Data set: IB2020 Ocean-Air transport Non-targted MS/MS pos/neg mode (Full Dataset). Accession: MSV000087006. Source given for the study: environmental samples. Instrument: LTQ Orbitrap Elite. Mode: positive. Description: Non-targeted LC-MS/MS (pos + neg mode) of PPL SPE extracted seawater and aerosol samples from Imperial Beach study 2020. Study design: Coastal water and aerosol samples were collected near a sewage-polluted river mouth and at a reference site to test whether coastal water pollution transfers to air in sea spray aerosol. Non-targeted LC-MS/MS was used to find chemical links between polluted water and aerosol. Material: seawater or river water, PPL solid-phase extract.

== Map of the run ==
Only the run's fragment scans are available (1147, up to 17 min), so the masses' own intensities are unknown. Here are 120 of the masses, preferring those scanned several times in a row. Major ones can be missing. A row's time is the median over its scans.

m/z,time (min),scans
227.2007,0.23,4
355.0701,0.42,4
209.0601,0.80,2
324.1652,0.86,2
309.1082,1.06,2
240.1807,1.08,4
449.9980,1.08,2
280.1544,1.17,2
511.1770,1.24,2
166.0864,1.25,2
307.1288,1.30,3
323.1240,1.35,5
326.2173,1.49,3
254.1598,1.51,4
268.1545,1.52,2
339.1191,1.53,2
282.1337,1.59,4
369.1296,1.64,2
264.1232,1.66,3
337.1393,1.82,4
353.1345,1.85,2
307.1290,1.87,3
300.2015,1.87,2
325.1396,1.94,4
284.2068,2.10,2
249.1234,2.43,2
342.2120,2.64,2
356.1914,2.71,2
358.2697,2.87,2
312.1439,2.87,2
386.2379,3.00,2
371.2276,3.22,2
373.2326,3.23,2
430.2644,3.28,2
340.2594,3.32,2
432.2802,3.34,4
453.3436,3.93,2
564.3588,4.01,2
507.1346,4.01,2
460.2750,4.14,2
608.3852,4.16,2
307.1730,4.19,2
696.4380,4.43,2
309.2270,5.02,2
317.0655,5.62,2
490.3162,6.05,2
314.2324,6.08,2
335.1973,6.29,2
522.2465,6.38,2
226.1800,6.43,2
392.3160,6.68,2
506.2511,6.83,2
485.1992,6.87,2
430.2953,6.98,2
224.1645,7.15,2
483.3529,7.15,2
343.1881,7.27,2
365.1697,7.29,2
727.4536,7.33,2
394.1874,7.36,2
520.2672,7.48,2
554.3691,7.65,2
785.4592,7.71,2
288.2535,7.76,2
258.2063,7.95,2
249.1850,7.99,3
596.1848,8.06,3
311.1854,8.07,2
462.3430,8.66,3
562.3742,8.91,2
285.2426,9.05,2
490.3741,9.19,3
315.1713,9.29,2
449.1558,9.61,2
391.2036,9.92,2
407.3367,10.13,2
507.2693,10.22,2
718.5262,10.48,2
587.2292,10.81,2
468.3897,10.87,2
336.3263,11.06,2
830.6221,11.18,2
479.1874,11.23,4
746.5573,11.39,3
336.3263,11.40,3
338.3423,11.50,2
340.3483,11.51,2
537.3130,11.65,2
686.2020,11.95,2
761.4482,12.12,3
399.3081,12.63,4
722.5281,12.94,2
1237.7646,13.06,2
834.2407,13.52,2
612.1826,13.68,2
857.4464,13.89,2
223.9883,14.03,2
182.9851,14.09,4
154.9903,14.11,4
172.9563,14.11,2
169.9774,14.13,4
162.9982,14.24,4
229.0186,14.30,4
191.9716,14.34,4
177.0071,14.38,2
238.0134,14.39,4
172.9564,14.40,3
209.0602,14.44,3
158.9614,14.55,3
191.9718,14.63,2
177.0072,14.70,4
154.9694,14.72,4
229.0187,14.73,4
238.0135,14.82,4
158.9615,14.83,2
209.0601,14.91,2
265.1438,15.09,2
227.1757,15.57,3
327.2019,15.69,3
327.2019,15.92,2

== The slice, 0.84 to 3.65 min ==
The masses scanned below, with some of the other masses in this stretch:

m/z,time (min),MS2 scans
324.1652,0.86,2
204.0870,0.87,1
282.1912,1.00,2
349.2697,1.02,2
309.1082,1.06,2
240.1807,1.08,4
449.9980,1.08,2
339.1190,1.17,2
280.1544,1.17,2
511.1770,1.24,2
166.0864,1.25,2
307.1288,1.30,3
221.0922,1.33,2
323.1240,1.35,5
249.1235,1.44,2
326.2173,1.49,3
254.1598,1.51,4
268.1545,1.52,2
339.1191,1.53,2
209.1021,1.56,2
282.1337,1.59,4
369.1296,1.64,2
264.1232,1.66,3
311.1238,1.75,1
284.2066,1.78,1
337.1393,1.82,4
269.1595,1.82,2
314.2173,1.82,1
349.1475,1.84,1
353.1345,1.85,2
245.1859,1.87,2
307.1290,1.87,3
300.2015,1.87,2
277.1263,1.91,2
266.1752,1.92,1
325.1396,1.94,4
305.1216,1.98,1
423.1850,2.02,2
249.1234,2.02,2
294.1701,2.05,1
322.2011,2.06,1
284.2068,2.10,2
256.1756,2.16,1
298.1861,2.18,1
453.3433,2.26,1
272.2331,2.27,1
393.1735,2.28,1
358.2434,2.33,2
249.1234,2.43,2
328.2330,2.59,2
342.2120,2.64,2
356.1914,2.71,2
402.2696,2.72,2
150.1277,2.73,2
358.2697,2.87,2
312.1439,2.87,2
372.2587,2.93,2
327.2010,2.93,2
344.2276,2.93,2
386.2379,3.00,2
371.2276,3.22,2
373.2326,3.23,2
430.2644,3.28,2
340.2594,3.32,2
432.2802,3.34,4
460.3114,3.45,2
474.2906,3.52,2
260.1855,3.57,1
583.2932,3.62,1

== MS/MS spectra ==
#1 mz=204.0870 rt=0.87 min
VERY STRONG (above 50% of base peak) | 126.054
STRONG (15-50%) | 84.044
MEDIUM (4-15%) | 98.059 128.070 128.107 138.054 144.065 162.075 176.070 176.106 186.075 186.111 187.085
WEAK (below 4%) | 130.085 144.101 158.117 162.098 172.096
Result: Composition C8H14NO5+; not identified further.
Peak assignments:
- 84.044 C4H6NO+
- 98.059 C5H8NO+
- 126.054 C6H8NO2+
- 128.070 C6H10NO2+
- 138.054 C7H8NO2+
- 144.065 C6H10NO3+
- 162.075 C6H12NO4+
- 186.075 C8H12NO4+

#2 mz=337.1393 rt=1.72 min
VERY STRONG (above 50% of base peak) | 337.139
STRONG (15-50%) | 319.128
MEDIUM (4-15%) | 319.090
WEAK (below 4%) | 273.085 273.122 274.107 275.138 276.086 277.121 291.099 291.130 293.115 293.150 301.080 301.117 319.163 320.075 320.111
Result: Ion formula probably C16H21N2O6+.
Peak assignments:
- 273.085 C14H13N2O4+
- 273.122 C15H17N2O3+
- 274.107 C15H16NO4+
- 275.138 C15H19N2O3+
- 276.086 C14H14NO5+
- 301.117 C16H17N2O4+
- 319.128 C16H19N2O5+
- 320.111 C16H18NO6+
- 337.139 C16H21N2O6+ precursor

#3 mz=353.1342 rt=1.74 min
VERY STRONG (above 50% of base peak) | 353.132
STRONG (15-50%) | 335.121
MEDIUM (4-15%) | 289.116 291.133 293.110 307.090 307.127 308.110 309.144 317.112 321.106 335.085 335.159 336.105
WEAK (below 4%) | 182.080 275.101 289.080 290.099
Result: Ion formula probably C16H21N2O7+. The call may need more than this one scan.
Peak assignments:
- 182.080 C9H12NO3+
- 275.101 C14H15N2O4+
- 291.133 C15H19N2O4+
- 307.090 C14H15N2O6+
- 307.127 C15H19N2O5+
- 309.144 C15H21N2O5+
- 317.112 C16H17N2O5+
- 321.106 C15H17N2O6+
- 335.121 C16H19N2O6+
- 336.105 C16H18NO7+
- 353.132 C16H21N2O7+ precursor

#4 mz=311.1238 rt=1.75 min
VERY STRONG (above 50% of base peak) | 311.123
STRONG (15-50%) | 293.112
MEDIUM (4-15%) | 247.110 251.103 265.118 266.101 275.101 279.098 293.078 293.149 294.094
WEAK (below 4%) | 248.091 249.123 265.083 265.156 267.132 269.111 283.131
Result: C14H19N2O6+; most likely C14H18N2O6 as [M+H]+. No structure assigned.
Peak assignments:
- 248.091 C13H14NO4+
- 249.123 C13H17N2O3+
- 265.118 C13H17N2O4+
- 266.101 C13H16NO5+
- 267.132 C13H19N2O4+
- 269.111 C12H17N2O5+
- 275.101 C14H15N2O4+
- 293.112 C14H17N2O5+
- 311.123 C14H19N2O6+ precursor

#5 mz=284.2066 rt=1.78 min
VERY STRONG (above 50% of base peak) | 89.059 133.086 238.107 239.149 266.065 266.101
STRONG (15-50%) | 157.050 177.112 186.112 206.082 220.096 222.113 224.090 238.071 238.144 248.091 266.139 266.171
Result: Ion formula probably C12H30NO6+.

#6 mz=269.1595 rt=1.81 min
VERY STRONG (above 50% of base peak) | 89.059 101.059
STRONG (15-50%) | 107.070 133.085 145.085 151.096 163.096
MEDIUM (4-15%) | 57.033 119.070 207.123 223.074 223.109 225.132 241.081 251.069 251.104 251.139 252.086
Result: Tentative formulas, best first: C11H25O7+ 0.77. If right, neutral C11H24O7, [M+H]+. Under C11H25O7+: assigned ions: 225.132 C9H21O6+, 163.096 C7H15O4+, 151.096 C6H15O4+, 145.085 C7H13O3+, 133.085 C6H13O3+, 119.070 C5H11O3+, 107.070 C4H11O3+, 101.059 C5H9O2+, 89.059 C4H9O2+, 57.033 C3H5O+. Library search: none.

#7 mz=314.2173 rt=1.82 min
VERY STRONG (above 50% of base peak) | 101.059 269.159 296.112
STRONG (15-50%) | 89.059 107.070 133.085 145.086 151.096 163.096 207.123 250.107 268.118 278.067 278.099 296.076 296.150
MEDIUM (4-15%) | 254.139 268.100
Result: C13H32NO7+; most likely C13H28O7 as [M+NH4]+. No structure assigned.
Peak assignments:
- 89.059 C4H9O2+
- 101.059 C5H9O2+
- 107.070 C4H11O3+
- 133.085 C6H13O3+
- 145.086 C7H13O3+
- 151.096 C6H15O4+
- 163.096 C7H15O4+
- 269.159 C11H25O7+

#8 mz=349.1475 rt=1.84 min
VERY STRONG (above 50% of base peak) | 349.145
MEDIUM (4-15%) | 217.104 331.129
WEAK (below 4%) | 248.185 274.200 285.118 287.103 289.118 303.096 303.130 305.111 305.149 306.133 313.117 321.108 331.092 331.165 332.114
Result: Neutral losses: C5H8O4 to 217.104. No confident formula. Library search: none.

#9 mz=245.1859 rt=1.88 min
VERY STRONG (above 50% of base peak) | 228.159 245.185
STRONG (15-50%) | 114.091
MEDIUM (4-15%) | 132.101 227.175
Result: Likely N-(6-aminohexanoyl)-6-aminohexanoic acid, NCCCCCC(=O)NCCCCCC(=O)O (C12H24N2O3, [M+H]+). Likely class: Fatty Acyls.
Peak assignments:
- 114.091 C6H12NO+
- 132.101 C6H14NO2+
- 227.175 C12H23N2O2+
- 228.159 C12H22NO3+
- 245.185 C12H25N2O3+ precursor
Possible structures for C12H24N2O3 [M+H]+ (probability):
- N-(6-aminohexanoyl)-6-aminohexanoic acid, NCCCCCC(=O)NCCCCCC(=O)O 73%
- something else 27%

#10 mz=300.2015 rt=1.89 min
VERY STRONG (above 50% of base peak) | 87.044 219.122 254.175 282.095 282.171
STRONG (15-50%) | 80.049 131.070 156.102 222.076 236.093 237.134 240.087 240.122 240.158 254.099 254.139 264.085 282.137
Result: Ion formula probably C12H30NO7+. A better scan would help confirm this.

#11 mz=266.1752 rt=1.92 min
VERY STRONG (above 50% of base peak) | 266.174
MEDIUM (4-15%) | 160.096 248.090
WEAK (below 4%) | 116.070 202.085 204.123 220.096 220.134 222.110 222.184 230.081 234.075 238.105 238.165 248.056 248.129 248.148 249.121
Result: Ion formula probably C15H24NO3+.

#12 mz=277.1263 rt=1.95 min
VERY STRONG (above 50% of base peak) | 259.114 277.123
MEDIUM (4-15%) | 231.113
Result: Ion formula probably C10H22NaO7+. A better scan would help confirm this.
Peak assignments:
- 259.114 C10H20NaO6+
- 277.123 C10H22NaO7+ precursor

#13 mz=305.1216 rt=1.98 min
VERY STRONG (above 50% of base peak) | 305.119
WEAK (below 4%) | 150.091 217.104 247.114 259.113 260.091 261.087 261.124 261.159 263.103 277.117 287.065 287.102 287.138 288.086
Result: Ion formula probably C11H22NaO8+.

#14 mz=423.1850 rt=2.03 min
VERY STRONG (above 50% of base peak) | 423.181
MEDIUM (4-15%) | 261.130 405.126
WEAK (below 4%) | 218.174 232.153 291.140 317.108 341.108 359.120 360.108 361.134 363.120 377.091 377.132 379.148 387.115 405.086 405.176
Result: Ion formula probably C16H32NaO11+. Another ion of the same compound would help confirm this.

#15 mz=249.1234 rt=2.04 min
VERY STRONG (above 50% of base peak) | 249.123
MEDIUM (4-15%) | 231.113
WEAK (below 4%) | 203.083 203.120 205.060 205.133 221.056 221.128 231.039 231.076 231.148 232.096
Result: C13H17N2O3+; most likely C13H16N2O3 as [M+H]+. No structure assigned.
Peak assignments:
- 205.060 C10H9N2O3+
- 205.133 C12H17N2O+
- 221.128 C12H17N2O2+
- 231.113 C13H15N2O2+
- 232.096 C13H14NO3+
- 249.123 C13H17N2O3+ precursor

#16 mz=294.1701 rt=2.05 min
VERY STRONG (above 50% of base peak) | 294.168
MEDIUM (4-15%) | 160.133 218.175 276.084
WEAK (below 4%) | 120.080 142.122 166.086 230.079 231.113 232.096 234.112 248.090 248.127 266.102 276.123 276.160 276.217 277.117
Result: Ion formula probably C16H24NO4+.

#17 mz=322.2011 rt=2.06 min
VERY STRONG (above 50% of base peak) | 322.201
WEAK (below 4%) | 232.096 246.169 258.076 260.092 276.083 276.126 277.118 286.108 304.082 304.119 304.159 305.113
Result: Ion formula probably C18H28NO4+. A better scan would help confirm this.

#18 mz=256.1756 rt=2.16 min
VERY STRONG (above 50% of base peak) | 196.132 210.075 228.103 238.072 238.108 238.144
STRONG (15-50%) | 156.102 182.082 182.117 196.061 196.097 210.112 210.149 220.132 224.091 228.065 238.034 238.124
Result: Ion formula probably C10H26NO6+. Another ion of the same compound would help confirm this.

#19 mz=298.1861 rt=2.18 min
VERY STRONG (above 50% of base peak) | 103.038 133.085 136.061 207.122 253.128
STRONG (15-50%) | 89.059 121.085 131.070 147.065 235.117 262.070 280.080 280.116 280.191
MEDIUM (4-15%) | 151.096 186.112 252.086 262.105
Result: C12H28NO7+; most likely C12H24O7 as [M+NH4]+. No structure assigned.
Peak assignments:
- 89.059 C4H9O2+
- 103.038 C4H7O3+
- 121.085 C5H13O3+
- 131.070 C6H11O3+
- 133.085 C6H13O3+
- 147.065 C6H11O4+
- 151.096 C6H15O4+
- 186.112 C9H16NO3+
- 207.122 C9H19O5+
- 235.117 C10H19O6+
- 253.128 C10H21O7+
Possible structures for C12H24O7 [M+NH4]+ (probability):
- CCOC(=O)COCCOCCOCCOCCO 26%
- something else 74%

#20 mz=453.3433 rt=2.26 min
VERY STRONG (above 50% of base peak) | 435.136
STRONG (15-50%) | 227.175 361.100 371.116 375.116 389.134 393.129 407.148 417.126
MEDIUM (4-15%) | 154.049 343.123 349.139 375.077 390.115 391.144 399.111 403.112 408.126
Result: Ion formula probably C24H45N4O4+. A better scan would help confirm this.

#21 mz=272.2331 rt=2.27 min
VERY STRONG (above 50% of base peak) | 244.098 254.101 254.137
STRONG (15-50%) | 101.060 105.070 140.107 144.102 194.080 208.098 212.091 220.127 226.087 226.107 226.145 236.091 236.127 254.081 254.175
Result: Ion formula probably C14H30N3O2+. A better scan would help confirm this.

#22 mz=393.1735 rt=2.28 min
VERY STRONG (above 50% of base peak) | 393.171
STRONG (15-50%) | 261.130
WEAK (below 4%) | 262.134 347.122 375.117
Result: C15H30NaO10+; most likely C15H30O10 as [M+Na]+. No structure assigned.
Peak assignments:
- 261.130 C10H22NaO6+
- 393.171 C15H30NaO10+ precursor

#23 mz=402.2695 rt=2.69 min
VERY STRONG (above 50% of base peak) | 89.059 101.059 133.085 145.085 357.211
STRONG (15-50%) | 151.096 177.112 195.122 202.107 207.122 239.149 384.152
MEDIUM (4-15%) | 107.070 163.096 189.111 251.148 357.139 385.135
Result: Composition C17H40NO9+; not identified further.
Peak assignments:
- 89.059 C4H9O2+
- 101.059 C5H9O2+
- 107.070 C4H11O3+
- 133.085 C6H13O3+
- 145.085 C7H13O3+
- 151.096 C6H15O4+
- 163.096 C7H15O4+
- 177.112 C8H17O4+
- 189.111 C9H17O4+
- 195.122 C8H19O5+
- 202.107 C9H16NO4+
- 207.122 C9H19O5+
- 239.149 C10H23O6+
- 357.211 C15H33O9+

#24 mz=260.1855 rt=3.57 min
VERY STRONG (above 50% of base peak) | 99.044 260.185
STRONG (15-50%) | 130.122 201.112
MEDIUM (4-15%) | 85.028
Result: Composition C13H26NO4+; not identified further.
Peak assignments:
- 85.028 C4H5O2+
- 99.044 C5H7O2+
- 130.122 C7H16NO+
- 201.112 C10H17O4+
- 260.185 C13H26NO4+ precursor

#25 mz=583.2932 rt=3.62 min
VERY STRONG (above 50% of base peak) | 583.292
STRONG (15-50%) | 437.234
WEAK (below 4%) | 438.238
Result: Ion formula probably C24H48NaO14+.
Peak assignments:
- 437.234 C18H38NaO10+
- 583.292 C24H48NaO14+ precursor

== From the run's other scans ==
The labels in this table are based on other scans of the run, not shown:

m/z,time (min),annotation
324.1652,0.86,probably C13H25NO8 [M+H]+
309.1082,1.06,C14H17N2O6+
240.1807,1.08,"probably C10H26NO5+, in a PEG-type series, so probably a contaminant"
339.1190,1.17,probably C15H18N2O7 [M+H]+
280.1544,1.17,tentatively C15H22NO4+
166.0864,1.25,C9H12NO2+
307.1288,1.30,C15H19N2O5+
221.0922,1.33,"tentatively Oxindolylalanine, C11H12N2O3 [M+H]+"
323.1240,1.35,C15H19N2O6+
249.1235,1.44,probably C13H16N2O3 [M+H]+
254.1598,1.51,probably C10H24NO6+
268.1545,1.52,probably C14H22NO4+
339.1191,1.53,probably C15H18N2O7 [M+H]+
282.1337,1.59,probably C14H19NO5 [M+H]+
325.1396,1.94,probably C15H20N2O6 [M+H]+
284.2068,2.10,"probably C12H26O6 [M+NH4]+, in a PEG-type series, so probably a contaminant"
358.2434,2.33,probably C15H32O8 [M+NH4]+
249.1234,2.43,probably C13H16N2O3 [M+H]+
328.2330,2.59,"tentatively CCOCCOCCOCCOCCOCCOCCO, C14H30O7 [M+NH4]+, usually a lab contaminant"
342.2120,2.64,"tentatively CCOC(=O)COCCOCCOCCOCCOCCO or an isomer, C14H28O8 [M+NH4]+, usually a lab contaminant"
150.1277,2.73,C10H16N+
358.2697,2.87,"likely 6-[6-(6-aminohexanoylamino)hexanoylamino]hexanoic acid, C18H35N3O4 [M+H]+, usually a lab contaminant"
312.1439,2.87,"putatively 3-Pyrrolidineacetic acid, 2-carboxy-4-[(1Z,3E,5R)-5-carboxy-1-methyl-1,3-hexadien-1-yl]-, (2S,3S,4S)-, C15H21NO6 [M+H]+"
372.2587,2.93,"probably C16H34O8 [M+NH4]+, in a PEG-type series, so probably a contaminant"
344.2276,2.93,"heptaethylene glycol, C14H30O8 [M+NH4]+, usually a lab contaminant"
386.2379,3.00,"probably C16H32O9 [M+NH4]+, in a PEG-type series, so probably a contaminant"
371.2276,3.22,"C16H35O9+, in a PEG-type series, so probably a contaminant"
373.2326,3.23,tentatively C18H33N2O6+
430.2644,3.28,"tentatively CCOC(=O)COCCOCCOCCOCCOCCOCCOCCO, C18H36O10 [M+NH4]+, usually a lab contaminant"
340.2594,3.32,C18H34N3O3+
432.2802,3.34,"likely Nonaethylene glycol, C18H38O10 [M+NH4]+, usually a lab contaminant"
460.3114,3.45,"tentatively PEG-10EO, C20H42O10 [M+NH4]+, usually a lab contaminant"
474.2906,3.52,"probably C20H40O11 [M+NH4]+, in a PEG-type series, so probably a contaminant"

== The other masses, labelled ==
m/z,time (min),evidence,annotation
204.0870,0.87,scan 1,C8H14NO5+
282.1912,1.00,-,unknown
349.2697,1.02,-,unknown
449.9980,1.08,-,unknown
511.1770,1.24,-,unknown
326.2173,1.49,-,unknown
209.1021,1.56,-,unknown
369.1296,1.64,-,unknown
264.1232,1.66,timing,probably [M+H-H2O]+ of the molecule that gives 282.1337 (C14H19NO5)
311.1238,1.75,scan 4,probably C14H18N2O6 [M+H]+
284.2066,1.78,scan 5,"tentatively C12H30NO6+, in a PEG-type series, so probably a contaminant"
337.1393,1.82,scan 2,tentatively C16H21N2O6+
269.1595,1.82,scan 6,unknown
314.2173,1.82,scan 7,probably C13H28O7 [M+NH4]+
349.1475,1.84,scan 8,unknown
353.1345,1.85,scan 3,tentatively C16H21N2O7+
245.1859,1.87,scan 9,"likely N-(6-aminohexanoyl)-6-aminohexanoic acid, C12H24N2O3 [M+H]+, usually a lab contaminant"
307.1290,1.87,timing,probably [M+H-H2O]+ of the molecule that gives 325.1396 (C15H20N2O6)
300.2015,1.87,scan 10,"tentatively C12H30NO7+, in a PEG-type series, so probably a contaminant"
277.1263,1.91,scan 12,tentatively C10H22NaO7+
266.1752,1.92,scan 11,tentatively C15H24NO3+
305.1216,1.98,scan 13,tentatively C11H22NaO8+
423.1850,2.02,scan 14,tentatively C16H32NaO11+
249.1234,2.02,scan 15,probably C13H16N2O3 [M+H]+
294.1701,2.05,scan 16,tentatively C16H24NO4+
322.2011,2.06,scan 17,tentatively C18H28NO4+
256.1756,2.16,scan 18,"tentatively C10H26NO6+, in a PEG-type series, so probably a contaminant"
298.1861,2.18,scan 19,"probably C12H24O7 [M+NH4]+, in a PEG-type series, so probably a contaminant"
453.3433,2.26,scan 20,tentatively C24H45N4O4+
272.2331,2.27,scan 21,tentatively C14H30N3O2+
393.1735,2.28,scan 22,probably C15H30O10 [M+Na]+
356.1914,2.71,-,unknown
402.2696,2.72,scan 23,C17H40NO9+
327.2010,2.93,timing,"probably [M+H]+ of the molecule that gives 344.2276 (heptaethylene glycol), usually a lab contaminant"
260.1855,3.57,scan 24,C13H26NO4+
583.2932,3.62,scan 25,tentatively C24H48NaO14+

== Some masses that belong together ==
- At 1.59 min, 2 masses probably come from one molecule, C14H19NO5: 282.1337 [M+H]+ and 264.1232 [M+H-H2O]+.
- At 1.94 min, 2 masses probably come from one molecule, C15H20N2O6: 325.1396 [M+H]+ and 307.1290 [M+H-H2O]+.
- At 2.93 min, 2 masses probably come from one molecule, heptaethylene glycol (C14H30O8), usually a lab contaminant: 344.2276 [M+NH4]+ and 327.2010 [M+H]+.